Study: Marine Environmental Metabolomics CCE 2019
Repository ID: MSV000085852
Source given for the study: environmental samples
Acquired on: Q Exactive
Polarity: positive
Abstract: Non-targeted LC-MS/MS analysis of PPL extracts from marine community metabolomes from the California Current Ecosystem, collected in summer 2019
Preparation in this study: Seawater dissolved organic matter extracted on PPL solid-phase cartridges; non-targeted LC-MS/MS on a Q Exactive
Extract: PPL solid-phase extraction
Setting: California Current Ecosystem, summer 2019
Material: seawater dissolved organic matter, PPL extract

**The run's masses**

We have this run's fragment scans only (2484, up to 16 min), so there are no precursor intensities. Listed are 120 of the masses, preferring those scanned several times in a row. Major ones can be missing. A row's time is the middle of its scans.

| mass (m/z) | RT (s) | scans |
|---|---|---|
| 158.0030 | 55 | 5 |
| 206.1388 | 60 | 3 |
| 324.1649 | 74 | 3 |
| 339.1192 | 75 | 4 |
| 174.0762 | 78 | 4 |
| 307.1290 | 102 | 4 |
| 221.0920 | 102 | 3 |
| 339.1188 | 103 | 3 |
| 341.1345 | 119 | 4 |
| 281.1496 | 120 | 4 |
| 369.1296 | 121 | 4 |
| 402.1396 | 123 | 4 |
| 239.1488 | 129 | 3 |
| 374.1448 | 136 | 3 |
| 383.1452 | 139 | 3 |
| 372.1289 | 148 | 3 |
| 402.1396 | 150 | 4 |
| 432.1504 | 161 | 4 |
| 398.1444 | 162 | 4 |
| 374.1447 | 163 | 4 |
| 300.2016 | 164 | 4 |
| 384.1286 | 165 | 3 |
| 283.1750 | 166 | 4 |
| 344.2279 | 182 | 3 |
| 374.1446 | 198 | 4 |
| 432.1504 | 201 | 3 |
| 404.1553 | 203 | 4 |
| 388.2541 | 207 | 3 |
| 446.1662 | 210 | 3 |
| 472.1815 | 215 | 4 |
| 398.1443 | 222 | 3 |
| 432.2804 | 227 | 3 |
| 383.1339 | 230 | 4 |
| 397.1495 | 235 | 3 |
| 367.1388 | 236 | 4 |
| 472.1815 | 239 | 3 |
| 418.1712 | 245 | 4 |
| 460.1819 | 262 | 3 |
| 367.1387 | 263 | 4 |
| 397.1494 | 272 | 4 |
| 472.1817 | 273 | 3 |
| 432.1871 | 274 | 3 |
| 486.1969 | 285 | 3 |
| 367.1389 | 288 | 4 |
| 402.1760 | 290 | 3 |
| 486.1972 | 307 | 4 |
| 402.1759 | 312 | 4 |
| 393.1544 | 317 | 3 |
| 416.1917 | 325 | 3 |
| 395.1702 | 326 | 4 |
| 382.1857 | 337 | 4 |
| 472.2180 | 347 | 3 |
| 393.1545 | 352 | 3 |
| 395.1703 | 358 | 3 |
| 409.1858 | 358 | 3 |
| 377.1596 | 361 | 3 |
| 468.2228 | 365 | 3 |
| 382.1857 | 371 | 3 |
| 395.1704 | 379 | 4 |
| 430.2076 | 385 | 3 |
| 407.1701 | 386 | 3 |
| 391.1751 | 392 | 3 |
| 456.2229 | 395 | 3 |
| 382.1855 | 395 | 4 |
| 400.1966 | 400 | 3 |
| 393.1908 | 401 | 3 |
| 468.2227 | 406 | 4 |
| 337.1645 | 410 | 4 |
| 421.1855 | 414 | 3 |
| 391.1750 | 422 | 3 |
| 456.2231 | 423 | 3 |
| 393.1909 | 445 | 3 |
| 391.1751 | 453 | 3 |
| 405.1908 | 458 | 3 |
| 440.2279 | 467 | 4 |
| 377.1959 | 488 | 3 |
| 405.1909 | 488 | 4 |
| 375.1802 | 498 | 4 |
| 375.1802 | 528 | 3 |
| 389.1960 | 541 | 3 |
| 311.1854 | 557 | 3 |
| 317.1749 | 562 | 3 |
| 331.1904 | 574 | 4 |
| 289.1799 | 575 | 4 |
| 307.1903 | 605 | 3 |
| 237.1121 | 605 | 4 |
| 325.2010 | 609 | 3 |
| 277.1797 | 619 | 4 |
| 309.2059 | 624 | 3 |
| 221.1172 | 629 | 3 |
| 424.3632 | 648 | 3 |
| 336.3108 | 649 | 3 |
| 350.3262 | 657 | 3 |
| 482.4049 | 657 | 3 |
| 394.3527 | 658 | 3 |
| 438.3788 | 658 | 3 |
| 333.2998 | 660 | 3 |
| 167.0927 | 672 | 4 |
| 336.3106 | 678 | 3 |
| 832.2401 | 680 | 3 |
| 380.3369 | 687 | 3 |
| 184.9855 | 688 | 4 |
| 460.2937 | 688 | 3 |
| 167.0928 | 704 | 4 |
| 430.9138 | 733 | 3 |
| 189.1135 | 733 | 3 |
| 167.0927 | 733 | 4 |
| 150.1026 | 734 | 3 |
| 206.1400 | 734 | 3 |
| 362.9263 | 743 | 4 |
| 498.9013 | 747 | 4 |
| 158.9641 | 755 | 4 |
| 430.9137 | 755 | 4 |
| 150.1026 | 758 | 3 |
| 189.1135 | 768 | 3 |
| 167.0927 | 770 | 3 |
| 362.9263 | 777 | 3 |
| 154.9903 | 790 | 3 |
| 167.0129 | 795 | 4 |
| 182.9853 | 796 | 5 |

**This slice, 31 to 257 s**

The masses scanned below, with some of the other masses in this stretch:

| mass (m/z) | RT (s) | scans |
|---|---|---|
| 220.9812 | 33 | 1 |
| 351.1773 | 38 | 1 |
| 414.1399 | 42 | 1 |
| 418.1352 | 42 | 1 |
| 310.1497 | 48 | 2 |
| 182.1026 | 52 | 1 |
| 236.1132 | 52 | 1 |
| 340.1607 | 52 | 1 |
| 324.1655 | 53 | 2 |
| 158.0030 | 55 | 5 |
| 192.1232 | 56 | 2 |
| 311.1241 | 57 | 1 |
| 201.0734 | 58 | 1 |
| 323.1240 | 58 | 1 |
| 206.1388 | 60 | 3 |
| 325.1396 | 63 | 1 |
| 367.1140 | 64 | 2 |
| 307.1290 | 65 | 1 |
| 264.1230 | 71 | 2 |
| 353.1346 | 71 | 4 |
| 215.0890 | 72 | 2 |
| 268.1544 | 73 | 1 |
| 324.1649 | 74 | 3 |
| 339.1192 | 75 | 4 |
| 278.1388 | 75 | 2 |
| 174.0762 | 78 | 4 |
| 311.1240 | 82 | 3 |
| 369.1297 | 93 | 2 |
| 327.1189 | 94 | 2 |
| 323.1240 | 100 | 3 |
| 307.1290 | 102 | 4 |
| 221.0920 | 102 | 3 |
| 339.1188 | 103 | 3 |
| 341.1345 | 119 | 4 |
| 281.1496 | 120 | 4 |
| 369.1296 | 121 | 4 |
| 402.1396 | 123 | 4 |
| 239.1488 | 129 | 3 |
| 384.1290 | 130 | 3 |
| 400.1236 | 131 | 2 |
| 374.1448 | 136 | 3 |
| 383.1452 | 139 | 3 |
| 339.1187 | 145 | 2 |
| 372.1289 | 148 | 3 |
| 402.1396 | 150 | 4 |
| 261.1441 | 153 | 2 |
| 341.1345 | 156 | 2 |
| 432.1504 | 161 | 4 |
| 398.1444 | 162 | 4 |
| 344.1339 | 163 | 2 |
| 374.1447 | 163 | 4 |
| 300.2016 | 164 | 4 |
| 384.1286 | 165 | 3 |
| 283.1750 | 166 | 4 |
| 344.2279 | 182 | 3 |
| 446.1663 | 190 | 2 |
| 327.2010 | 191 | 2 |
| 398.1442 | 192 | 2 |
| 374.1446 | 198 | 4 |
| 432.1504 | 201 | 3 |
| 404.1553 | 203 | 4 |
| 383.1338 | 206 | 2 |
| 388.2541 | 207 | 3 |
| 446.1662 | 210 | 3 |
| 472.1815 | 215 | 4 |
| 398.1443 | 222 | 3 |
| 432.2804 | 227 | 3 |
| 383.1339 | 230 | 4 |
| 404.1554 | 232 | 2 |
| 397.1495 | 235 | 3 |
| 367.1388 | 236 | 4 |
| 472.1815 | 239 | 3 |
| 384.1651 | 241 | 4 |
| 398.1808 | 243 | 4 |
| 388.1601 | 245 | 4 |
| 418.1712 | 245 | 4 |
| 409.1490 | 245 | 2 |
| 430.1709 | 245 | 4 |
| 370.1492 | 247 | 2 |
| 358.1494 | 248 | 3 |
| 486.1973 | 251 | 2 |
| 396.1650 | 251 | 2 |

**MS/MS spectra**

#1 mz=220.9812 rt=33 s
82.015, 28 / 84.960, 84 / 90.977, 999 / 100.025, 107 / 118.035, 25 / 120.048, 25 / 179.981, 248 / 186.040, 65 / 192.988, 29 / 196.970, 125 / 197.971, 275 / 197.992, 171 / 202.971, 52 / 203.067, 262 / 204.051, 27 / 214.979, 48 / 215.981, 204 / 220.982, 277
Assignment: Likely inorganic or metal-containing ion.

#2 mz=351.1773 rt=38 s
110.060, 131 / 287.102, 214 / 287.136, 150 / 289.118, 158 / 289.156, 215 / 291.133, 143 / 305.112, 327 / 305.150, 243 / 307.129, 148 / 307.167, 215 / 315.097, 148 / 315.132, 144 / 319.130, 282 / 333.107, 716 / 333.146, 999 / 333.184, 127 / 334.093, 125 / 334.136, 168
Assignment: Fragments with one fitting formula: 110.060 C6H8NO+. No formula scored well. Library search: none.

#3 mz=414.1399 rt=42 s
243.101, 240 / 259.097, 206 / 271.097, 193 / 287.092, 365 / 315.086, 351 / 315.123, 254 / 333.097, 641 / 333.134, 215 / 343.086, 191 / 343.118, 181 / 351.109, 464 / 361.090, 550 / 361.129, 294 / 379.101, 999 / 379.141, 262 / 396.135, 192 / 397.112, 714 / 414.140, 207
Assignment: C18H24NO10+; most likely C18H20O10 as [M+NH4]+. No structure assigned.
Annotated peaks: 259.097 = C15H15O4+ | 271.097 = C16H15O4+ | 287.092 = C16H15O5+ | 315.086 = C17H15O6+ | 333.097 = C17H17O7+ | 351.109 = C17H19O8+ loss of CH5NO2 | 414.140 = C18H24NO10+ precursor

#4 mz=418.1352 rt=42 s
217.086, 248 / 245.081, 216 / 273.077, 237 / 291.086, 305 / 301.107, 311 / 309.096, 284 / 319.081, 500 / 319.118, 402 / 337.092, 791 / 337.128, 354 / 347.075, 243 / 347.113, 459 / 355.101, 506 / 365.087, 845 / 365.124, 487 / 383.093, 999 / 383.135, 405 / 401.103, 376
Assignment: Best ion formula, uncertain: C17H24NO11+.
Annotated peaks: 217.086 = C13H13O3+ | 245.081 = C14H13O4+ | 273.077 = C15H13O5+ | 291.086 = C15H15O6+ | 319.081 = C16H15O7+ | 337.092 = C16H17O8+ | 365.087 = C17H17O9+ loss of 2 H2O + NH3

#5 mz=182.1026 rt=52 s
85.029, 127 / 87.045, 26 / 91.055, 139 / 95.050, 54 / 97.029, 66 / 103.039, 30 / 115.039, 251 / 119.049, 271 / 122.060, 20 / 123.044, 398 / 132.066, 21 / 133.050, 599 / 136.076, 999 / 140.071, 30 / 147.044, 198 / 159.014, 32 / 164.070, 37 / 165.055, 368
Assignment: C6H16NO5+; most likely C6H12O5 as [M+NH4]+. No structure assigned. Some main peaks are unassigned, so the spectrum may be mixed.

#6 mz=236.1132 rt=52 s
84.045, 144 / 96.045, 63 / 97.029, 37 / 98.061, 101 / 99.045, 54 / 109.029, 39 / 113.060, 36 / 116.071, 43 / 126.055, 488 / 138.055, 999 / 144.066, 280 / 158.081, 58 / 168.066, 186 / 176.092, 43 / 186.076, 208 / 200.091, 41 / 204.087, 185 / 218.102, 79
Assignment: [M+H]+ of C9H17NO6; probably Methyl 2-acetamido-2-deoxy-glucopyranoside, COC1OC(CO)C(O)C(O)C1NC(C)=O or a near isomer. Class: Organooxygen compounds.
Annotated peaks: 84.045 = C4H6NO+ | 96.045 = C5H6NO+ | 98.061 = C5H8NO+ | 99.045 = C5H7O2+ | 116.071 = C5H10NO2+ | 126.055 = C6H8NO2+ | 138.055 = C7H8NO2+ | 144.066 = C6H10NO3+ loss of C3H8O3 | 158.081 = C7H12NO3+ loss of C2H6O3 | 168.066 = C8H10NO3+ | 176.092 = C7H14NO4+ loss of C2H4O2 | 186.076 = C8H12NO4+ | 200.091 = C9H14NO4+ loss of 2 H2O | 204.087 = C8H14NO5+ loss of CH4O

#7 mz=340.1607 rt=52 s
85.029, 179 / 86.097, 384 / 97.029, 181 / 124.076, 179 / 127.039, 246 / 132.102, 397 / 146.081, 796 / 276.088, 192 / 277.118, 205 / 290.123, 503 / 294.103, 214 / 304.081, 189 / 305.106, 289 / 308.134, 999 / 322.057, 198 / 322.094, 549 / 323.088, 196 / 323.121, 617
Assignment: C13H26NO9+; most likely C13H25NO9 as [M+H]+. No structure assigned. Class: Organooxygen compounds.
Structure candidates for C13H25NO9 [M+H]+, most likely first: Camiglibose, COC1OC(CN2CC(O)C(O)C(O)C2CO)C(O)C(O)C1O: 47% | NC1C(OC2CC(CO)C(O)C(O)C2O)OC(CO)C(O)C1O: 3% | something else: 50%
Annotated peaks: 85.029 = C4H5O2+ | 86.097 = C5H12N+ | 97.029 = C5H5O2+ | 124.076 = C7H10NO+ | 127.039 = C6H7O3+ | 132.102 = C6H14NO2+ | 146.081 = C6H12NO3+ | 308.134 = C12H22NO8+ loss of CH4O

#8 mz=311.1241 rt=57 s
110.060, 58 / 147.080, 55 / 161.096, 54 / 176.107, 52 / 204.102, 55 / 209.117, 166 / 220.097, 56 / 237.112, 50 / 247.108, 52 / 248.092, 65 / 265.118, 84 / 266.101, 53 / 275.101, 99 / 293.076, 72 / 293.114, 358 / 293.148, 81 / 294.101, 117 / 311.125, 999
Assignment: C14H19N2O6+; most likely C14H18N2O6 as [M+H]+. No structure assigned.
Annotated peaks: 110.060 = C6H8NO+ | 147.080 = C10H11O+ | 161.096 = C11H13O+ | 176.107 = C11H14NO+ | 204.102 = C12H14NO2+ | 220.097 = C12H14NO3+ loss of C2H5NO3 | 247.108 = C13H15N2O3+ loss of CH2O2 + H2O | 248.092 = C13H14NO4+ loss of CH5NO2 | 293.114 = C14H17N2O5+ loss of H2O | 311.125 = C14H19N2O6+ precursor

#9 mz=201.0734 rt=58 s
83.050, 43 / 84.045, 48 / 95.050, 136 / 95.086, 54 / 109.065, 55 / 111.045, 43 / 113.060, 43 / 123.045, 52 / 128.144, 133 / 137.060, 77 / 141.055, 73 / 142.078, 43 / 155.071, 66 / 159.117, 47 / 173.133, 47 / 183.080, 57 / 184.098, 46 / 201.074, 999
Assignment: Best ion formula, uncertain: C7H14NaO5+.

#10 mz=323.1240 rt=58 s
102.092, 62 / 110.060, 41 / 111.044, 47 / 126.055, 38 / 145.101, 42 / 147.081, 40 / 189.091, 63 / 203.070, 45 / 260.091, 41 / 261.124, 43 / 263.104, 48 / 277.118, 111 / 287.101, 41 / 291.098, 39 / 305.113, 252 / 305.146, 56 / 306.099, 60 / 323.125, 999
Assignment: Best ion formula, uncertain: C15H19N2O6+.
Annotated peaks: 102.092 = C5H12NO+ | 110.060 = C6H8NO+ | 111.044 = C6H7O2+ | 126.055 = C6H8NO2+ | 145.101 = C11H13+ | 147.081 = C10H11O+ | 189.091 = C12H13O2+ | 261.124 = C14H17N2O3+ loss of CH2O3 | 263.104 = C13H15N2O4+ loss of C2H4O2 | 291.098 = C14H15N2O5+ loss of CH4O | 305.113 = C15H17N2O5+ loss of H2O | 323.125 = C15H19N2O6+ precursor

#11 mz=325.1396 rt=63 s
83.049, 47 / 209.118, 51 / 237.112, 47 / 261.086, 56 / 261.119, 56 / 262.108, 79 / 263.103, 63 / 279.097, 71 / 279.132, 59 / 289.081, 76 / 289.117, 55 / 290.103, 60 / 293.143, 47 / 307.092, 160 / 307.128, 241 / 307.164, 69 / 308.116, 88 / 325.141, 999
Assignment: Best ion formula, uncertain: C15H21N2O6+. A better scan would help confirm this.
Annotated peaks: 83.049 = C5H7O+ | 209.118 = C12H17O3+ | 237.112 = C13H17O4+ loss of C2H4N2O2 | 262.108 = C14H16NO4+ loss of CH5NO2 | 263.103 = C13H15N2O4+ loss of C2H6O2 | 290.103 = C15H16NO5+ loss of H2O + NH3 | 307.128 = C15H19N2O5+ loss of H2O | 325.141 = C15H21N2O6+ precursor

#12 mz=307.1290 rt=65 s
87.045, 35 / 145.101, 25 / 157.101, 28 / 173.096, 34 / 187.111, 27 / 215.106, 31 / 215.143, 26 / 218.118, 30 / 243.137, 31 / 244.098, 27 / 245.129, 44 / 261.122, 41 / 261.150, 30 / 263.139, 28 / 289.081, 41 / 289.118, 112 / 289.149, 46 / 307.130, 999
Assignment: Best ion formula, uncertain: C15H19N2O5+.
Structure candidates for C15H18N2O5 [M+H]+, most likely first: COc1ccc(CCN2C(=O)NC(CCC(=O)O)C2=O)cc1: 29% | something else: 71%
Annotated peaks: 87.045 = C4H7O2+ | 145.101 = C11H13+ | 157.101 = C12H13+ | 218.118 = C13H16NO2+ loss of C2H3NO3 | 244.098 = C14H14NO3+ loss of CH5NO2 | 245.129 = C14H17N2O2+ loss of CH2O3 | 263.139 = C14H19N2O3+ loss of CO2 | 307.130 = C15H19N2O5+ precursor

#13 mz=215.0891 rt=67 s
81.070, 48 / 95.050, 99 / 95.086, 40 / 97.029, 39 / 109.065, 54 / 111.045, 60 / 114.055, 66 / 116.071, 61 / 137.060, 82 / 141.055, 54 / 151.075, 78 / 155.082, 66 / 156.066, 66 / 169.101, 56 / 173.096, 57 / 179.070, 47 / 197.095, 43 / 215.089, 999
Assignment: Best ion formula, uncertain: C8H16NaO5+. A better scan would help confirm this.

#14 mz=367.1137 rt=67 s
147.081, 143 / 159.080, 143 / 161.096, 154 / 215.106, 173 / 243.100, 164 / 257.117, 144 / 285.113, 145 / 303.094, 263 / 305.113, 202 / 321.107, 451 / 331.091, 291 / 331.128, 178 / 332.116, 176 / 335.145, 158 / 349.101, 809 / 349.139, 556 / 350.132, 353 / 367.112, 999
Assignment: The ion is C16H19N2O8+. A better scan would help confirm this.

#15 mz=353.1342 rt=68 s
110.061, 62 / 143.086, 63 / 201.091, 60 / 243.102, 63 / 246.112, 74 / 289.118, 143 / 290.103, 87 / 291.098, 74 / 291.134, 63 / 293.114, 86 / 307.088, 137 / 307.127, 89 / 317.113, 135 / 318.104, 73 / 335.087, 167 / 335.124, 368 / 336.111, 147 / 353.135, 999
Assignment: Best ion formula, uncertain: C16H21N2O7+.
Annotated peaks: 110.061 = C6H8NO+ | 143.086 = C11H11+ | 201.091 = C13H13O2+ | 243.102 = C15H15O3+ | 289.118 = C15H17N2O4+ loss of CH2O2 + H2O | 290.103 = C15H16NO5+ loss of CH5NO2 | 291.098 = C14H15N2O5+ loss of C2H6O2 | 291.134 = C15H19N2O4+ loss of CH2O3 | 293.114 = C14H17N2O5+ loss of C2H4O2 | 317.113 = C16H17N2O5+ loss of 2 H2O | 335.124 = C16H19N2O6+ loss of H2O | 353.135 = C16H21N2O7+ precursor

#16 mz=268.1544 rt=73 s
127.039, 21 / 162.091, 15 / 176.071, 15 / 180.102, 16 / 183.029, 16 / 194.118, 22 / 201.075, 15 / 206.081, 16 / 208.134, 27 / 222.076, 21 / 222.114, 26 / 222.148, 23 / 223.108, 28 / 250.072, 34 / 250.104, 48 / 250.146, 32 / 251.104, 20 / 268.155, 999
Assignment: C14H22NO4+; most likely C14H21NO4 as [M+H]+. No structure assigned.

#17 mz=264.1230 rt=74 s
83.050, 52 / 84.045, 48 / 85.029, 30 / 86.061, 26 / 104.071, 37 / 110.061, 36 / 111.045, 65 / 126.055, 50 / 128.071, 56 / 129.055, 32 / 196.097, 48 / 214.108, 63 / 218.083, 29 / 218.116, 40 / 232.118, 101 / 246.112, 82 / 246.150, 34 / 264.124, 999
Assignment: Best ion formula, uncertain: C14H18NO4+.
Annotated peaks: 83.050 = C5H7O+ | 84.045 = C4H6NO+ | 85.029 = C4H5O2+ | 86.061 = C4H8NO+ | 104.071 = C4H10NO2+ | 110.061 = C6H8NO+ | 111.045 = C6H7O2+ | 126.055 = C6H8NO2+ | 128.071 = C6H10NO2+ | 129.055 = C6H9O3+ | 196.097 = C10H14NO3+ loss of C4H4O | 214.108 = C10H16NO4+ loss of C4H2 | 264.124 = C14H18NO4+ precursor

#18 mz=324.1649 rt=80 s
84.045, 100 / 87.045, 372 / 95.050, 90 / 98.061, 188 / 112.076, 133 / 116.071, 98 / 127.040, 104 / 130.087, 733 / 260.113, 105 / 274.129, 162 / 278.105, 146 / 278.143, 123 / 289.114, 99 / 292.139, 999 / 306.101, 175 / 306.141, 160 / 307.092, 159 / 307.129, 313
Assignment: C13H26NO8+; most likely C13H25NO8 as [M+H]+. No structure assigned.
Annotated peaks: 84.045 = C4H6NO+ | 87.045 = C4H7O2+ | 95.050 = C6H7O+ | 98.061 = C5H8NO+ | 112.076 = C6H10NO+ | 116.071 = C5H10NO2+ | 127.040 = C6H7O3+ | 130.087 = C6H12NO2+ | 260.113 = C11H18NO6+ | 274.129 = C12H20NO6+ | 292.139 = C12H22NO7+ loss of CH4O

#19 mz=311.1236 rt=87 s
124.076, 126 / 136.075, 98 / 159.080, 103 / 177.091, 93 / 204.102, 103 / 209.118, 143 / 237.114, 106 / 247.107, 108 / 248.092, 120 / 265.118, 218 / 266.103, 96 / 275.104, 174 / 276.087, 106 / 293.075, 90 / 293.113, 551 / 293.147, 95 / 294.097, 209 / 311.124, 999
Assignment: C14H19N2O6+; most likely C14H18N2O6 as [M+H]+. No structure assigned.
Annotated peaks: 124.076 = C7H10NO+ | 136.075 = C8H10NO+ | 159.080 = C11H11O+ | 177.091 = C11H13O2+ | 204.102 = C12H14NO2+ | 209.118 = C12H17O3+ | 237.114 = C13H17O4+ loss of CH2N2O2 | 248.092 = C13H14NO4+ loss of CH5NO2 | 265.118 = C13H17N2O4+ loss of CH2O2 | 266.103 = C13H16NO5+ loss of CH3NO | 275.104 = C14H15N2O4+ loss of 2 H2O | 276.087 = C14H14NO5+ loss of H2O + NH3 | 294.097 = C14H16NO6+ loss of NH3 | 311.124 = C14H19N2O6+ precursor

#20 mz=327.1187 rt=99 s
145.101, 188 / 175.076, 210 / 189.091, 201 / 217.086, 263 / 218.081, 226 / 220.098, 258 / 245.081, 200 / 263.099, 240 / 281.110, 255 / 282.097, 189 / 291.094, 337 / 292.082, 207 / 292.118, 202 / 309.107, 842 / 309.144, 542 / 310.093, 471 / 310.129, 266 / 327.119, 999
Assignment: The ion is C14H19N2O7+.
Annotated peaks: 145.101 = C11H13+ | 175.076 = C11H11O2+ | 189.091 = C12H13O2+ | 217.086 = C13H13O3+ | 218.081 = C12H12NO3+ | 220.098 = C12H14NO3+ | 292.082 = C14H14NO6+ loss of H2O + NH3 | 310.093 = C14H16NO7+ loss of NH3 | 327.119 = C14H19N2O7+ precursor

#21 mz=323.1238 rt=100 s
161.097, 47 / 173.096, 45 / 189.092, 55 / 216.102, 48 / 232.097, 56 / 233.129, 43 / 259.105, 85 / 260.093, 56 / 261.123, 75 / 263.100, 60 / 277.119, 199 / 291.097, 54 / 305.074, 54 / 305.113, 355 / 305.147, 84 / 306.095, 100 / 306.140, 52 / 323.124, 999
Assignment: The ion is C15H19N2O6+. A better scan would help confirm this.
Annotated peaks: 161.097 = C11H13O+ | 189.092 = C12H13O2+ | 216.102 = C13H14NO2+ | 232.097 = C13H14NO3+ loss of C2H5NO3 | 233.129 = C13H17N2O2+ loss of C2H2O4 | 259.105 = C11H17NO6+• | 260.093 = C14H14NO4+ loss of CH5NO2 | 261.123 = C14H17N2O3+ loss of CH2O3 | 277.119 = C14H17N2O4+ loss of CH2O2 | 323.124 = C15H19N2O6+ precursor

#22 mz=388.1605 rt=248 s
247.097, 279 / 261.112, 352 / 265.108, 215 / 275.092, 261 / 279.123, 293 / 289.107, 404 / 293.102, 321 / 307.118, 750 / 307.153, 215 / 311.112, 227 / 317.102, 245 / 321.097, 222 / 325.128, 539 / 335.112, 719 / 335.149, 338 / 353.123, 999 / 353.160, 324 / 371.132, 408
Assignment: C17H26NO9+; most likely C17H22O9 as [M+NH4]+. No structure assigned. Class: Prenol lipids.
Annotated peaks: 247.097 = C14H15O4+ | 261.112 = C15H17O4+ | 265.108 = C14H17O5+ | 275.092 = C15H15O5+ | 279.123 = C15H19O5+ | 289.107 = C16H17O5+ | 293.102 = C15H17O6+ | 307.118 = C16H19O6+ | 311.112 = C15H19O7+ loss of C2H7NO2 | 317.102 = C17H17O6+ | 321.097 = C16H17O7+ | 325.128 = C16H21O7+ loss of CH5NO2 | 335.112 = C17H19O7+ loss of 2 H2O + NH3 | 353.123 = C17H21O8+ loss of H2O + NH3

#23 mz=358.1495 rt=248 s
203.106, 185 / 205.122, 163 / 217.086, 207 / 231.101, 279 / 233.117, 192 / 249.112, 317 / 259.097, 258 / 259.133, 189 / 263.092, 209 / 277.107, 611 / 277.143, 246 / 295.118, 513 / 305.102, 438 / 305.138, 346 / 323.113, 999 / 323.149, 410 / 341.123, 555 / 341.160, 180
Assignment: The ion is C16H24NO8+.
Annotated peaks: 203.106 = C13H15O2+ | 205.122 = C13H17O2+ | 217.086 = C13H13O3+ | 231.101 = C14H15O3+ | 233.117 = C14H17O3+ | 249.112 = C14H17O4+ | 259.097 = C15H15O4+ | 263.092 = C14H15O5+ | 277.107 = C15H17O5+ | 295.118 = C15H19O6+ loss of CH5NO2 | 305.102 = C16H17O6+ loss of 2 H2O + NH3 | 323.113 = C16H19O7+ loss of H2O + NH3 | 341.123 = C16H21O8+ loss of NH3

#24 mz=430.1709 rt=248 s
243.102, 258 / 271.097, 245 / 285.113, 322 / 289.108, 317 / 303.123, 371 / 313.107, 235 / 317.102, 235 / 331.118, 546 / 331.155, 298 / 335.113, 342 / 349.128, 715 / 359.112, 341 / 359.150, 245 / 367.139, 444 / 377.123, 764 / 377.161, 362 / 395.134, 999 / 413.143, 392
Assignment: C19H28NO10+; most likely C19H24O10 as [M+NH4]+. No structure assigned.
Annotated peaks: 271.097 = C16H15O4+ | 285.113 = C17H17O4+ | 289.108 = C16H17O5+ | 303.123 = C17H19O5+ | 313.107 = C18H17O5+ | 317.102 = C17H17O6+ | 331.118 = C18H19O6+ | 335.113 = C17H19O7+ | 349.128 = C18H21O7+ | 359.112 = C19H19O7+ | 367.139 = C18H23O8+ loss of CH5NO2 | 377.123 = C19H21O8+ loss of 2 H2O + NH3 | 395.134 = C19H23O9+ loss of H2O + NH3

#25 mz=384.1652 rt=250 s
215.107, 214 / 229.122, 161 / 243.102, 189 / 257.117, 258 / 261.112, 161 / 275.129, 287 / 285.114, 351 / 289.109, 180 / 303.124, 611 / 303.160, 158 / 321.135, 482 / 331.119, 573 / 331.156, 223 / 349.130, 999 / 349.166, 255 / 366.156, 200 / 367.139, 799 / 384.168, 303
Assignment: The ion is C18H26NO8+.
Annotated peaks: 215.107 = C14H15O2+ | 229.122 = C15H17O2+ | 243.102 = C15H15O3+ | 257.117 = C16H17O3+ | 261.112 = C15H17O4+ | 275.129 = C16H19O4+ | 285.114 = C17H17O4+ | 303.124 = C17H19O5+ | 321.135 = C17H21O6+ loss of CH5NO2 | 331.119 = C18H19O6+ loss of 2 H2O + NH3 | 349.130 = C18H21O7+ loss of H2O + NH3 | 366.156 = C18H24NO7+ loss of H2O | 367.139 = C18H23O8+ loss of NH3 | 384.168 = C18H26NO8+ precursor

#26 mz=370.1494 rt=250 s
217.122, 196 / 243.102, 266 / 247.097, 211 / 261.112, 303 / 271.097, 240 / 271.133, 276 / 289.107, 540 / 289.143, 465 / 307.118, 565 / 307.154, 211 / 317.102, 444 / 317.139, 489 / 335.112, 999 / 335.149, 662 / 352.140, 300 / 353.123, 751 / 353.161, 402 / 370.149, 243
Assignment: The ion is C17H24NO8+.
Annotated peaks: 217.122 = C14H17O2+ | 243.102 = C15H15O3+ | 247.097 = C14H15O4+ | 261.112 = C15H17O4+ | 271.097 = C16H15O4+ | 289.107 = C16H17O5+ | 307.118 = C16H19O6+ loss of CH5NO2 | 317.102 = C17H17O6+ loss of 2 H2O + NH3 | 335.112 = C17H19O7+ loss of H2O + NH3 | 352.140 = C17H22NO7+ loss of H2O | 353.123 = C17H21O8+ loss of NH3 | 370.149 = C17H24NO8+ precursor

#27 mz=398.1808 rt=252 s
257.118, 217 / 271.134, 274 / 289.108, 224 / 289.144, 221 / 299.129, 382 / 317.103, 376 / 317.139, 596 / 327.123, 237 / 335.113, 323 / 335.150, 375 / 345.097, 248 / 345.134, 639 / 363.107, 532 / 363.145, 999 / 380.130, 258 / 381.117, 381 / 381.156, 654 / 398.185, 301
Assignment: C19H28NO8+; most likely C19H24O8 as [M+NH4]+. No structure assigned.
Annotated peaks: 257.118 = C16H17O3+ | 271.134 = C17H19O3+ | 289.108 = C16H17O5+ | 289.144 = C17H21O4+ | 299.129 = C18H19O4+ | 317.103 = C17H17O6+ | 317.139 = C18H21O5+ | 327.123 = C19H19O5+ | 335.113 = C17H19O7+ | 335.150 = C18H23O6+ loss of CH5NO2 | 345.134 = C19H21O6+ loss of 2 H2O + NH3 | 363.145 = C19H23O7+ loss of H2O + NH3 | 381.156 = C19H25O8+ loss of NH3 | 398.185 = C19H28NO8+ precursor

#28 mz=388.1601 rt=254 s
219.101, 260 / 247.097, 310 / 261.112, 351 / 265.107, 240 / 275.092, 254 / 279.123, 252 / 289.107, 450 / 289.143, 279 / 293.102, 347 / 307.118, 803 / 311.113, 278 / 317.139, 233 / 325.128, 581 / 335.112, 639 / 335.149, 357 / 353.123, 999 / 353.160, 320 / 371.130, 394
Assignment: C17H26NO9+; most likely C17H22O9 as [M+NH4]+. No structure assigned. Class: Prenol lipids.
Annotated peaks: 219.101 = C13H15O3+ | 247.097 = C14H15O4+ | 261.112 = C15H17O4+ | 265.107 = C14H17O5+ | 275.092 = C15H15O5+ | 279.123 = C15H19O5+ | 289.107 = C16H17O5+ | 293.102 = C15H17O6+ | 307.118 = C16H19O6+ | 311.113 = C15H19O7+ loss of C2H7NO2 | 325.128 = C16H21O7+ loss of CH5NO2 | 335.112 = C17H19O7+ loss of 2 H2O + NH3 | 353.123 = C17H21O8+ loss of H2O + NH3

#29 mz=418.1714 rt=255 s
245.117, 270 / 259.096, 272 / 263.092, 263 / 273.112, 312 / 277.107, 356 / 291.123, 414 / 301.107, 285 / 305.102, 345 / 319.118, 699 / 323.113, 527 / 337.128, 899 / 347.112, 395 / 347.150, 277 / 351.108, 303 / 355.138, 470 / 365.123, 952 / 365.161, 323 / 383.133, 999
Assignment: C18H28NO10+; most likely C18H24O10 as [M+NH4]+. No structure assigned.
Annotated peaks: 245.117 = C15H17O3+ | 259.096 = C15H15O4+ | 273.112 = C16H17O4+ | 277.107 = C15H17O5+ | 291.123 = C16H19O5+ | 301.107 = C17H17O5+ | 305.102 = C16H17O6+ | 319.118 = C17H19O6+ | 323.113 = C16H19O7+ | 337.128 = C17H21O7+ | 347.112 = C18H19O7+ | 351.108 = C17H19O8+ | 355.138 = C17H23O8+ loss of CH5NO2 | 365.123 = C18H21O8+ loss of 2 H2O + NH3 | 383.133 = C18H23O9+ loss of H2O + NH3

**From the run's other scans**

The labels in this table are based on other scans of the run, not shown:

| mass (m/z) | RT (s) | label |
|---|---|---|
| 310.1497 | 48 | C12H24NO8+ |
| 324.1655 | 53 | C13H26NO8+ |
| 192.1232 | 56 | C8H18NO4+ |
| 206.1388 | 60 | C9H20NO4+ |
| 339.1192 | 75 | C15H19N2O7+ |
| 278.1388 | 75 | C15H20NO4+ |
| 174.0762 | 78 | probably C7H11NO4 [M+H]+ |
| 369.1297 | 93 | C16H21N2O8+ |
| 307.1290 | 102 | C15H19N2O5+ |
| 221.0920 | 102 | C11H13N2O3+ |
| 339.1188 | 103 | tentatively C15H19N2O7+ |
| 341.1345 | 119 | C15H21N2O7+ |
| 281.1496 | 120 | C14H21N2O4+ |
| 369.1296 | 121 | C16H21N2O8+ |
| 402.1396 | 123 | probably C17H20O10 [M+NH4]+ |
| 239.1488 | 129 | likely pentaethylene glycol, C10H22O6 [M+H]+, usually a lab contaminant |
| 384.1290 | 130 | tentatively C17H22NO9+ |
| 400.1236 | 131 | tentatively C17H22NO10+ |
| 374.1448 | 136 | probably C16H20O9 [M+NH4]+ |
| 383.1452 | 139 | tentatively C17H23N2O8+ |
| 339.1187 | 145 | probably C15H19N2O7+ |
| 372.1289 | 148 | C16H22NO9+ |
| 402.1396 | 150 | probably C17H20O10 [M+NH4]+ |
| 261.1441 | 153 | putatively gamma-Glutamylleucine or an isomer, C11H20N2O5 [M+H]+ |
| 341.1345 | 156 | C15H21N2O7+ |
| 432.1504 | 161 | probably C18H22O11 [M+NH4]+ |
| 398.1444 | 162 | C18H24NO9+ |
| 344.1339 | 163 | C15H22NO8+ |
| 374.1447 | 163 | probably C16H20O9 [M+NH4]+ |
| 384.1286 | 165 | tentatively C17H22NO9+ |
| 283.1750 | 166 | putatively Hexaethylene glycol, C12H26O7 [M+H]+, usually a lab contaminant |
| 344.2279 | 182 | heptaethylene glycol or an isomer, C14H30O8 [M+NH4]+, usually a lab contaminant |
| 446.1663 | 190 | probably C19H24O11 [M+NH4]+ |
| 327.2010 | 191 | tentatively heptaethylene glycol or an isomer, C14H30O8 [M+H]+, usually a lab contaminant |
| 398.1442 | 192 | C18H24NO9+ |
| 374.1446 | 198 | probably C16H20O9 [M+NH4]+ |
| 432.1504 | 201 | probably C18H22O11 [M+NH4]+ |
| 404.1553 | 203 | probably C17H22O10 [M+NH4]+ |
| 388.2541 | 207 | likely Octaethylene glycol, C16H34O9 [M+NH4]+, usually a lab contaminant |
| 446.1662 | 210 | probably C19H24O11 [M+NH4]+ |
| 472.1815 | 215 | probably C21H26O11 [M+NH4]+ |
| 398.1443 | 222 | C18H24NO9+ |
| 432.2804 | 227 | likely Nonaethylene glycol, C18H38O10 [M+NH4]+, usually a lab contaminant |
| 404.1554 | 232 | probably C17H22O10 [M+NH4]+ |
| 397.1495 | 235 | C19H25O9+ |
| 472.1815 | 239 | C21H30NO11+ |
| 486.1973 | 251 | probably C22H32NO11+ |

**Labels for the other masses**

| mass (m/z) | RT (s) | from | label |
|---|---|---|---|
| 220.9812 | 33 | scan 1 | probably an inorganic or metal-containing ion |
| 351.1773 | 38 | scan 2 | unlabelled |
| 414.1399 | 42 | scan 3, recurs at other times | probably C18H20O10 [M+NH4]+ (perhaps background, or a peak's tail) |
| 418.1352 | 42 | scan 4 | tentatively C17H24NO11+ |
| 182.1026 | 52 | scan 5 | probably C6H12O5 [M+NH4]+ (the spectrum may be mixed) |
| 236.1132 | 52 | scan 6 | likely Methyl 2-acetamido-2-deoxy-glucopyranoside or an isomer, C9H17NO6 [M+H]+ |
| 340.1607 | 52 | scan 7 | probably C13H25NO9 [M+H]+ |
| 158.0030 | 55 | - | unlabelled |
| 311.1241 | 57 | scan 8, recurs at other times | probably C14H18N2O6 [M+H]+ (perhaps background, or a peak's tail) |
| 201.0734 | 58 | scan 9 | tentatively C7H14NaO5+ |
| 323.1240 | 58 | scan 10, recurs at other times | tentatively C15H19N2O6+ (perhaps background, or a peak's tail) |
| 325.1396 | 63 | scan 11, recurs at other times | tentatively C15H21N2O6+ (perhaps background, or a peak's tail) |
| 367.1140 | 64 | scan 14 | probably C16H19N2O8+ |
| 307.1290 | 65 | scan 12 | tentatively C15H19N2O5+ |
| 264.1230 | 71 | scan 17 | tentatively C14H18NO4+ |
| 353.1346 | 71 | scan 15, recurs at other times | tentatively C16H21N2O7+ (perhaps background, or a peak's tail) |
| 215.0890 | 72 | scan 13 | tentatively C8H16NaO5+ |
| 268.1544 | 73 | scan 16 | probably C14H21NO4 [M+H]+ |
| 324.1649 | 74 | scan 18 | probably C13H25NO8 [M+H]+ |
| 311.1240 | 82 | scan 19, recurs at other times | probably C14H18N2O6 [M+H]+ (perhaps background, or a peak's tail) |
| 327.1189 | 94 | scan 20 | C14H19N2O7+ |
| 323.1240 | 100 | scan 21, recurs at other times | probably C15H19N2O6+ (perhaps background, or a peak's tail) |
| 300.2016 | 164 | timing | probably [M+NH4]+ of the molecule that gives 283.1750 (putatively Hexaethylene glycol), usually a lab contaminant |
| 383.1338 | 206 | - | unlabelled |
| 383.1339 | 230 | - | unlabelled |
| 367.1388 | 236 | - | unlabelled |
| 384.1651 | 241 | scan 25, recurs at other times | C18H26NO8+ (perhaps background, or a peak's tail) |
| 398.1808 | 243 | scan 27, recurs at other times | probably C19H24O8 [M+NH4]+ (perhaps background, or a peak's tail) |
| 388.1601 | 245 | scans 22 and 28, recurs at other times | probably C17H22O9 [M+NH4]+ (perhaps background, or a peak's tail) |
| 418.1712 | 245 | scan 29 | probably C18H24O10 [M+NH4]+ |
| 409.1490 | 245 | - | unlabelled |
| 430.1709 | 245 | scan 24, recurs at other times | probably C19H24O10 [M+NH4]+ (perhaps background, or a peak's tail) |
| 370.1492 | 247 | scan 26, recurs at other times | C17H24NO8+ (perhaps background, or a peak's tail) |
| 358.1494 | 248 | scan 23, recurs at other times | C16H24NO8+ (perhaps background, or a peak's tail) |
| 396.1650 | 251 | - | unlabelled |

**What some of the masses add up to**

- At 166 s, 2 masses probably come from one molecule, putatively Hexaethylene glycol (C12H26O7), usually a lab contaminant: 283.1750 [M+H]+ and 300.2016 [M+NH4]+.